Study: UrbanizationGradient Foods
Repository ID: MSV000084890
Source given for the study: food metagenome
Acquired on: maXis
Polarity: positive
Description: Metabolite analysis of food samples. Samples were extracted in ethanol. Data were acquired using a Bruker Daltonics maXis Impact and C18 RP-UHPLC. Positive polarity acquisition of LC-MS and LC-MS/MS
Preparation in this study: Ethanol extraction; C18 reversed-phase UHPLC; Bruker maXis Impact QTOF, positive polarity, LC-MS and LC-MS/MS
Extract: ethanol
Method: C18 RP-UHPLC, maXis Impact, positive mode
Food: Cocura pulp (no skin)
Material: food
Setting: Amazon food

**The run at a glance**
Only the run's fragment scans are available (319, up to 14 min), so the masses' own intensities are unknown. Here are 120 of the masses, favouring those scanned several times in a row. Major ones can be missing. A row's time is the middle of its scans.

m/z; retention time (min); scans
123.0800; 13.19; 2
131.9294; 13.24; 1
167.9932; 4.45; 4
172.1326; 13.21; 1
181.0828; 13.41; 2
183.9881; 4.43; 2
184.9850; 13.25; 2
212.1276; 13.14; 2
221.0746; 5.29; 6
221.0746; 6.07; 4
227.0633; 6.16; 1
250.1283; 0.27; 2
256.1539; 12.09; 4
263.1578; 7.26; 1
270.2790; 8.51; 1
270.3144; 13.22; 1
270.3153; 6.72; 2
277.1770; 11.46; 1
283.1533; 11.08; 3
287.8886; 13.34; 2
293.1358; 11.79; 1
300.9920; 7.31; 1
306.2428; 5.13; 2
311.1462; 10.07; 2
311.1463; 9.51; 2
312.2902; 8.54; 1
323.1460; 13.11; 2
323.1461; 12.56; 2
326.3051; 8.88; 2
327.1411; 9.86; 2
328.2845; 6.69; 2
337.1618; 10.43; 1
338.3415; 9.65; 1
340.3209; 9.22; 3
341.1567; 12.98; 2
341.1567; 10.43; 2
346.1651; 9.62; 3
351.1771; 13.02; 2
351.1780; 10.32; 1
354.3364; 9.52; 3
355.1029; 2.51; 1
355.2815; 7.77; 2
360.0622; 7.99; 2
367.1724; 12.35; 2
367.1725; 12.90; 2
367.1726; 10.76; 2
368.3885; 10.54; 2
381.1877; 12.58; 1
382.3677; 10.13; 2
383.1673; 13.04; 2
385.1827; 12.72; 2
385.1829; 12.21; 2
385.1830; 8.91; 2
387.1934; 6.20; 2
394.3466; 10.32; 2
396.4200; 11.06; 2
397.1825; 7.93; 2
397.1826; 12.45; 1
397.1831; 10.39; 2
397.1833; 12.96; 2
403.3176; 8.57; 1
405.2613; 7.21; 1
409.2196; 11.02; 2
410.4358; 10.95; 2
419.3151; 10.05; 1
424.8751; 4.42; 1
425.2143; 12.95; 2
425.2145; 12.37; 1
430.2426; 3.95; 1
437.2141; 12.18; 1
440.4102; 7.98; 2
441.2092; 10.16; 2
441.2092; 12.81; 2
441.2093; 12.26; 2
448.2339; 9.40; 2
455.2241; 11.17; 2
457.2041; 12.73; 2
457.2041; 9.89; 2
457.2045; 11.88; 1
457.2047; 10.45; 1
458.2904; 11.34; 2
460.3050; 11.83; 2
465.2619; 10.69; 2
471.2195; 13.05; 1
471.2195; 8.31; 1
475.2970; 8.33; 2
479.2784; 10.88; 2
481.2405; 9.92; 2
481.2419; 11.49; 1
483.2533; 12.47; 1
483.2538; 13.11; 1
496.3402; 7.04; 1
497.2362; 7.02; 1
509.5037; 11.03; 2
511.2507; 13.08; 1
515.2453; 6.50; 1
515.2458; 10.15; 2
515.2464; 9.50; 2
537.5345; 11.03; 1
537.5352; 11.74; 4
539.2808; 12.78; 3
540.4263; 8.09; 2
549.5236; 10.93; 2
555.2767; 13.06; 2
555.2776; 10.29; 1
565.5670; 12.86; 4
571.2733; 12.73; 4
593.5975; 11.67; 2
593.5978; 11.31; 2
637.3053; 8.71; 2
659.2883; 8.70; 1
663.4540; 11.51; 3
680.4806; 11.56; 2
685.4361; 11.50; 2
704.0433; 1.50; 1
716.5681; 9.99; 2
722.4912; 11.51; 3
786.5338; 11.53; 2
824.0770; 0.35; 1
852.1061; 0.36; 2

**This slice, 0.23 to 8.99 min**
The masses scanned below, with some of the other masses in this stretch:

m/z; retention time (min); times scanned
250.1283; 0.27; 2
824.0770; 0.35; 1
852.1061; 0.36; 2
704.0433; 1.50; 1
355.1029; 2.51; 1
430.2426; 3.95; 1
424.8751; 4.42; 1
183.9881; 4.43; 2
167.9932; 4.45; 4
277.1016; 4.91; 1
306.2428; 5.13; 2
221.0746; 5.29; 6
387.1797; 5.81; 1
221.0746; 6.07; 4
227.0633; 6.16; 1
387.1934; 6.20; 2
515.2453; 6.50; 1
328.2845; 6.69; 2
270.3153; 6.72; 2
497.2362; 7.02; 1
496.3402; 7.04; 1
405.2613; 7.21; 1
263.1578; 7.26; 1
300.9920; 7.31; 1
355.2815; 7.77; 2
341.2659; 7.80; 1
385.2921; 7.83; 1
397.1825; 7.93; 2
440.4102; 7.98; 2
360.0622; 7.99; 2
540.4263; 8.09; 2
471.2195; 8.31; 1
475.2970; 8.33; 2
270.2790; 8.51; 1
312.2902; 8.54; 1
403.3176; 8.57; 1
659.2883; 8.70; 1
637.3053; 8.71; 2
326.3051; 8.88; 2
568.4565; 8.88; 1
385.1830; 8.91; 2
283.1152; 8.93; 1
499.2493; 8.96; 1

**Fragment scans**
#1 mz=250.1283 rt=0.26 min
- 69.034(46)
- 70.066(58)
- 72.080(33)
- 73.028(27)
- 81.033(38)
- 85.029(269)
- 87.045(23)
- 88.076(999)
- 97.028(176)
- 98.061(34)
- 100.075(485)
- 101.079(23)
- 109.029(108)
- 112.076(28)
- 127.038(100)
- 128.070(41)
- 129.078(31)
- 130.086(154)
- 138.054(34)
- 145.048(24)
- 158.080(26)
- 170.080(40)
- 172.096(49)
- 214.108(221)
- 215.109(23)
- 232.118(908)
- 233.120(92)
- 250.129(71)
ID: Likely formula C10H19NO6 ([M+H]+, ion C10H20NO6+). Confidence 0.92. Class: Organooxygen compounds.
Possible structures for C10H19NO6 [M+H]+ (probability): CC(=O)C(C)NC(C=O)C(O)C(O)C(O)CO (in silico): 0.15 | something else: 0.85
Peak assignments: m/z 250.129 C10H20NO6+ precursor | m/z 232.118 C10H18NO5+ (H2O lost) | m/z 214.108 C10H16NO4+ (2 H2O lost) | m/z 172.096 C8H14NO3+ (C2H6O3 lost) | m/z 130.086 C6H12NO2+ (C4H8O4 lost) | m/z 128.070 C6H10NO2+ (C4H10O4 lost) | m/z 127.038 C6H7O3+ | m/z 109.029 C6H5O2+ | m/z 100.075 C5H10NO+ (C5H10O5 lost) | m/z 97.028 C5H5O2+ | m/z 88.076 C4H10NO+ (C6H10O5 lost) | m/z 85.029 C4H5O2+ (C6H15NO4 lost) | m/z 70.066 C4H8N+ (C6H12O6 lost) | m/z 69.034 C4H5O+ (C6H15NO5 lost)

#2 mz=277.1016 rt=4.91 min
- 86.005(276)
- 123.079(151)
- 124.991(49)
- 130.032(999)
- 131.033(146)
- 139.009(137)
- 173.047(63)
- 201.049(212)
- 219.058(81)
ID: Formula candidates: C14H17N2O2S+, score 0.15. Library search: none.

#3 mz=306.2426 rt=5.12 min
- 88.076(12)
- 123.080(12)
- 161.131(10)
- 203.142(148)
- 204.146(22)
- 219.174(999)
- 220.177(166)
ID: Ion formula C19H32NO2+; adduct and structure open. Confidence 1.00. Class: Benzene and substituted derivatives.
Peak assignments: m/z 219.174 C15H23O+ (C4H9NO lost) | m/z 203.142 C14H19O+ (C5H13NO lost)

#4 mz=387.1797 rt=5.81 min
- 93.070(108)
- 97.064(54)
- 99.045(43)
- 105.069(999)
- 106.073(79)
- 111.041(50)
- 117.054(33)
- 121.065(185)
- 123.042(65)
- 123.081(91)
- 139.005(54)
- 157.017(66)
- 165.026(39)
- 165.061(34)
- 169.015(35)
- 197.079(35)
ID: Likely formula C22H26O6 ([M+H]+, ion C22H27O6+). Confidence 0.89.
Possible structures for C22H26O6 [M+H]+ (probability): Cc1ccc(C2OC3COC(c4ccc(C)cc4)OC3C(C(O)CO)O2)cc1: 0.51 | Cc1ccc(C2OCC(C3OC(c4ccc(C)cc4)OC3C(O)CO)O2)cc1: 0.05 | Cc1ccc(C2OCC(C(O)C(O)C3COC(c4ccc(C)cc4)O3)O2)cc1: 0.04 | something else: 0.40
Peak assignments: m/z 121.065 C8H9O+ | m/z 105.069 C8H9+ | m/z 99.045 C5H7O2+ | m/z 93.070 C7H9+

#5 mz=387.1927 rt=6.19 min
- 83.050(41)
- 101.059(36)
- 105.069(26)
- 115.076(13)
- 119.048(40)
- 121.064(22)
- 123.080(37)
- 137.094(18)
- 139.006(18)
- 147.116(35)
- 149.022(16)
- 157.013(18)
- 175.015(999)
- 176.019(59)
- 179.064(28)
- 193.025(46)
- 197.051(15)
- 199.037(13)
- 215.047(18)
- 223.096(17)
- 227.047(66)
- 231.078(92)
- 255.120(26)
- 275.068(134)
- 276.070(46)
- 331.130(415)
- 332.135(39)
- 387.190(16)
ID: Ion formula probably C19H32O6P+. Confidence 0.66.
Possible structures for C19H31O6P [M+H]+ (probability): CC(C)(C)c1ccc(OP2(=O)OCC(CO)(CO)CO2)c(C(C)(C)C)c1 (in silico): 0.18 | something else: 0.82
Peak assignments: m/z 387.190 C19H32O6P+ precursor | m/z 331.130 C15H24O6P+ (C4H8 lost) | m/z 275.068 C11H16O6P+ (C8H16 lost) | m/z 231.078 C10H16O4P+ (C9H16O2 lost) | m/z 227.047 C10H12O4P+ (C9H20O2 lost) | m/z 175.015 C6H8O4P+ | m/z 83.050 C5H7O+

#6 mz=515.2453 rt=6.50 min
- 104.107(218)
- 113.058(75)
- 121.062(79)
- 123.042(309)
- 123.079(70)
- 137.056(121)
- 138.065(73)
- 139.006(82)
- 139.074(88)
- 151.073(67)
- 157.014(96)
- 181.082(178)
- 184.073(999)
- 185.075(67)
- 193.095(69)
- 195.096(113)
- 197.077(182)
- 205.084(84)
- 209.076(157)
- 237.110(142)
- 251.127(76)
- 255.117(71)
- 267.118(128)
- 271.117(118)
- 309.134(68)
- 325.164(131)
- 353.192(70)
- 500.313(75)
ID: Low-mass fragments fit 138.065 C6H8N3O+, 104.107 C5H14NO+. Formula: undetermined. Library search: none.

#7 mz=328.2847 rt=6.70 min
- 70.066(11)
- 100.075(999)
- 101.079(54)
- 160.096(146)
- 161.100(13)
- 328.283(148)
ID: Likely formula C19H37NO3 ([M+H]+, ion C19H38NO3+). Confidence 0.96.
Possible structures (probability): dodecyl 3-morpholin-4-ylpropanoate, CCCCCCCCCCCCOC(=O)CCN1CCOCC1 as [M+H]+: 0.42 | dodecyl 2-(4-methylmorpholin-4-ium-4-yl)acetate, CCCCCCCCCCCCOC(=O)C[N+]1(C)CCOCC1 as [M]+: 0.03 | something else: 0.55
Peak assignments: m/z 328.283 C19H38NO3+ precursor | m/z 160.096 C7H14NO3+ (C12H24 lost) | m/z 100.075 C5H10NO+

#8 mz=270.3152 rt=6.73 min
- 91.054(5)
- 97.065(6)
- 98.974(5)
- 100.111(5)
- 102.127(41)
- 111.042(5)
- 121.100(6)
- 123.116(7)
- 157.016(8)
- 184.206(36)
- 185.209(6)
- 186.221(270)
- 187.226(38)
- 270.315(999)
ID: Ion formula C18H40N+; adduct and structure open. Confidence 1.00. Class: Organonitrogen compounds.
Peak assignments: m/z 270.315 C18H40N+ precursor | m/z 186.221 C12H28N+ (C6H12 lost) | m/z 184.206 C12H26N+ (C6H14 lost) | m/z 102.127 C6H16N+ (C12H24 lost)

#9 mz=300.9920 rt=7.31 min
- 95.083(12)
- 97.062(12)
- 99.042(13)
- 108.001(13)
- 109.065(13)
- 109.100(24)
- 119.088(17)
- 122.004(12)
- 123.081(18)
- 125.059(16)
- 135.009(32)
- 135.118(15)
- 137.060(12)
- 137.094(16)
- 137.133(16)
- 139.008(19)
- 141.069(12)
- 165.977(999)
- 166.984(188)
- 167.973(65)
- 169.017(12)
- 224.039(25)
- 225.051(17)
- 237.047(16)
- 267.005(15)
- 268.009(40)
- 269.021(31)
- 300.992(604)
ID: Formula candidates: C10H6FN2O6S+, score 0.58. Top candidate: [M+H]+ of C10H5FN2O6S. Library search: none.

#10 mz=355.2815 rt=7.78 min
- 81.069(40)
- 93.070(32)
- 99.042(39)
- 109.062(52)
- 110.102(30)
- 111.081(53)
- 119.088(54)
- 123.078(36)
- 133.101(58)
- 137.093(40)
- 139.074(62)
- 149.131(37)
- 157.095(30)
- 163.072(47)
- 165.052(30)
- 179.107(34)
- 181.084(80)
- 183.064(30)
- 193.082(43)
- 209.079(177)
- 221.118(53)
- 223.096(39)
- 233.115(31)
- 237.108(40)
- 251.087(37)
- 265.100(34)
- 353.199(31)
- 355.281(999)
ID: Low-mass fragments fit 133.101 C10H13+, 111.081 C7H11O+, 93.070 C7H9+. Formula: undetermined. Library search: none.

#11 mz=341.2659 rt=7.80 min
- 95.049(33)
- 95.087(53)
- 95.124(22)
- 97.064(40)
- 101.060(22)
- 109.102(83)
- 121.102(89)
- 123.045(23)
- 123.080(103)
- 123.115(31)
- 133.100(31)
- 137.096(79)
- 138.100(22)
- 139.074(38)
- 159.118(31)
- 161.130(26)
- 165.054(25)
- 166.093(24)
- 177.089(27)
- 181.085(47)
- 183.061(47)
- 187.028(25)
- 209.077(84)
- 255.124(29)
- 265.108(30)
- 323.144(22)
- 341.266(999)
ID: Low-mass fragments fit 121.102 C9H13+, 109.102 C8H13+, 101.060 C5H9O2+. Formula: undetermined. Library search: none.

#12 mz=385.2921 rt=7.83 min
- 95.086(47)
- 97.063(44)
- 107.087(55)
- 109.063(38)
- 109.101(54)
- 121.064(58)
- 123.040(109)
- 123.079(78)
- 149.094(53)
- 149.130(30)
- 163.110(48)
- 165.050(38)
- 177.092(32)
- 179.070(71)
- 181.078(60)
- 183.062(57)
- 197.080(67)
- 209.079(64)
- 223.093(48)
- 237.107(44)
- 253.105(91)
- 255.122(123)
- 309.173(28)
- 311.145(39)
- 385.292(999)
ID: Low-mass fragments fit 109.101 C8H13+, 95.086 C7H11+. Formula: undetermined. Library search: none.

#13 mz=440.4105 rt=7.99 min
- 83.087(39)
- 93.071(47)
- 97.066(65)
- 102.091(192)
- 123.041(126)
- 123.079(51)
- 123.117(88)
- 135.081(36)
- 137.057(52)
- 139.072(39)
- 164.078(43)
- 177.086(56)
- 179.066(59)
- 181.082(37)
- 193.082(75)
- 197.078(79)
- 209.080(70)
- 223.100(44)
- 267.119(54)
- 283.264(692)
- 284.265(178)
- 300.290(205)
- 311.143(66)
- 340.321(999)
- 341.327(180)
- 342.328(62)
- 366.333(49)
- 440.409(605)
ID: Formula candidates: C27H54NO3+, score 0.52. Top candidate: [M+H]+ of C27H53NO3. Under C27H54NO3+: peaks explained: 340.321 C21H42NO2+, 300.290 C18H38NO2+, 283.264 C18H35O2+, 123.117 C9H15+, 102.091 C5H12NO+. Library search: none.

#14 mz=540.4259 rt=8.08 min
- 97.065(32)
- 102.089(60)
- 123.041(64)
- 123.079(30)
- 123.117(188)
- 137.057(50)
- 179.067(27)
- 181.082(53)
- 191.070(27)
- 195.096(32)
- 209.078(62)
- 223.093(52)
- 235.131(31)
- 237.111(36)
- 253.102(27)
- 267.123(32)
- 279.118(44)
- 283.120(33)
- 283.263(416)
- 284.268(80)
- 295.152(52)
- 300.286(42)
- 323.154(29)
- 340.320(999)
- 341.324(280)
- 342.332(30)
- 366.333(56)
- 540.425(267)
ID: Likely formula C31H57NO6 ([M+H]+, ion C31H58NO6+). Confidence 0.78. Class: Fatty Acyls.
Possible structures for C31H57NO6 [M+H]+ (probability): CCCCCCCCCCCCCCCC(=O)OCCN1C(C)(C)CC(OC(=O)CCC(=O)O)CC1(C)C (in silico): 0.23 | something else: 0.77
Peak assignments: m/z 540.425 C31H58NO6+ precursor | m/z 340.320 C21H42NO2+ | m/z 283.263 C18H35O2+ | m/z 123.117 C9H15+

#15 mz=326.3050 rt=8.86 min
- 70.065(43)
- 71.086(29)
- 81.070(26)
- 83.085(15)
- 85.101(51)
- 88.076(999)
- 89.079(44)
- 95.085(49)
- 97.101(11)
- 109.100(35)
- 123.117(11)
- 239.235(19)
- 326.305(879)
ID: Ion formula C20H40NO2+; adduct and structure open. Confidence 1.00.
Peak assignments: m/z 326.305 C20H40NO2+ precursor | m/z 95.085 C7H11+ | m/z 88.076 C4H10NO+ | m/z 85.101 C6H13+ | m/z 70.065 C4H8N+

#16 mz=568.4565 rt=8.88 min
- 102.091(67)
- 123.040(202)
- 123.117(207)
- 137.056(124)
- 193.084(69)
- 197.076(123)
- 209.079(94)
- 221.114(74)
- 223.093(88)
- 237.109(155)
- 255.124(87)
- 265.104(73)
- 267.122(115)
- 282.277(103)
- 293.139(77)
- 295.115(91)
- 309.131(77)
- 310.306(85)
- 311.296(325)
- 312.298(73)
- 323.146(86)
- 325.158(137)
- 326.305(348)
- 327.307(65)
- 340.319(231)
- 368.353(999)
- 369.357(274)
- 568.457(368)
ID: Low-mass fragments fit 123.117 C9H15+. Formula: undetermined. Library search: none.

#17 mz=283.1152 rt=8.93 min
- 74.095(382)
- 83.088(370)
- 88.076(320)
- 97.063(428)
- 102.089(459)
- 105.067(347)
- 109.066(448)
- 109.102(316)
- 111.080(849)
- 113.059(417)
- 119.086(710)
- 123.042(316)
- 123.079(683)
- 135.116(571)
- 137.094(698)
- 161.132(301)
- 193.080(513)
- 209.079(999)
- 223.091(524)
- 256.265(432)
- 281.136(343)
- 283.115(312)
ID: Ion formula C12H20NaO6+; adduct and structure open. Confidence 0.92.
Possible structures for C12H20O6 [M+Na]+ (probability): 1,2,3-tripropanoylglycerol, CCC(=O)OCC(COC(=O)CC)OC(=O)CC: 0.17 | COC1(C)CC(OC(C)=O)OC(C)C1OC(C)=O: 0.06 | something else: 0.77
Peak assignments: m/z 283.115 C12H20NaO6+ precursor | m/z 137.094 C7H14NaO+ (C5H6O5 lost) | m/z 135.116 C10H15+ (C2H5NaO6 lost) | m/z 119.086 C9H11+ | m/z 113.059 C6H9O2+ (C6H11NaO4 lost) | m/z 111.080 C7H11O+ (C5H9NaO5 lost) | m/z 109.066 C7H9O+ (C5H11NaO5 lost) | m/z 97.063 C4H10NaO+ (C8H10O5 lost)

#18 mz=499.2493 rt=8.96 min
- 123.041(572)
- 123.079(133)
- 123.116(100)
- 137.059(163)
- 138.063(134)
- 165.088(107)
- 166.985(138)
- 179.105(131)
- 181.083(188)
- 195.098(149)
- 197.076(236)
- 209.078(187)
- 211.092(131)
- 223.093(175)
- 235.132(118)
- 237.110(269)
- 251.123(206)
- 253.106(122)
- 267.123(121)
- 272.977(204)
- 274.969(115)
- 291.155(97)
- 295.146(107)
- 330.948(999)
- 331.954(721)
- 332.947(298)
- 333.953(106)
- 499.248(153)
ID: Low-mass fragments fit 123.116 C9H15+. Formula: undetermined. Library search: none.

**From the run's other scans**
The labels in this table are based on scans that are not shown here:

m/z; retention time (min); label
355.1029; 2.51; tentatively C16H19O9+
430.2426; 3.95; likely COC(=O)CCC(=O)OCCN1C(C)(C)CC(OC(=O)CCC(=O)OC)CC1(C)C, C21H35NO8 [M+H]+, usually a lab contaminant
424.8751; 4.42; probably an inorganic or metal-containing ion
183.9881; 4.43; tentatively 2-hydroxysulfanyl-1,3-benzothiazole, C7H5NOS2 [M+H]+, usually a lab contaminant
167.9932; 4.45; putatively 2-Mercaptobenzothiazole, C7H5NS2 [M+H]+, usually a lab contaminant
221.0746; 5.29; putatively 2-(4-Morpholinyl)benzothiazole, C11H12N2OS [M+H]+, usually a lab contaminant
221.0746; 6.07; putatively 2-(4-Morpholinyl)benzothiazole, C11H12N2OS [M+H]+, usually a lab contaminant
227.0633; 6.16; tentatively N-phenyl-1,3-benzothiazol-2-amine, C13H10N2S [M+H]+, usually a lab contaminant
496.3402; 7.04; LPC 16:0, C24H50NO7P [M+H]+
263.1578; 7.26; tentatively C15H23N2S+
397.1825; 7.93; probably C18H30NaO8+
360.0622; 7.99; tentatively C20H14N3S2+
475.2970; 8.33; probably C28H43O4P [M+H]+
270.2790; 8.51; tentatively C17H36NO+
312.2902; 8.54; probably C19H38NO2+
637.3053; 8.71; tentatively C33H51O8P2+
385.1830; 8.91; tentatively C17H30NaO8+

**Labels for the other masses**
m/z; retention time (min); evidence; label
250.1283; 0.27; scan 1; probably C10H19NO6 [M+H]+
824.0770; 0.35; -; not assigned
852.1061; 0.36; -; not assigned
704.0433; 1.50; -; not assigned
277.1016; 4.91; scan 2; not assigned
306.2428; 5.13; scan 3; C19H32NO2+
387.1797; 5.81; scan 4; probably C22H26O6 [M+H]+
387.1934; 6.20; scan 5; tentatively C19H32O6P+
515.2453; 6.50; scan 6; not assigned
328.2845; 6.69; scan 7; probably C19H37NO3 [M+H]+
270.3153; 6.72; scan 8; C18H40N+
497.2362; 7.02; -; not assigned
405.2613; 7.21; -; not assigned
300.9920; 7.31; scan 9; not assigned
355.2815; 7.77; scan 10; not assigned
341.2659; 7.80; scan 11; not assigned
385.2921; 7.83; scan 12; not assigned
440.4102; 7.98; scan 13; not assigned
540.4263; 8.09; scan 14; probably C31H57NO6 [M+H]+
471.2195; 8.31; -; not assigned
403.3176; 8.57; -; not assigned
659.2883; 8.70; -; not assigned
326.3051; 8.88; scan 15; C20H40NO2+
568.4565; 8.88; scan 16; not assigned
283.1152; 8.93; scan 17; C12H20NaO6+
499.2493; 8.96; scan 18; not assigned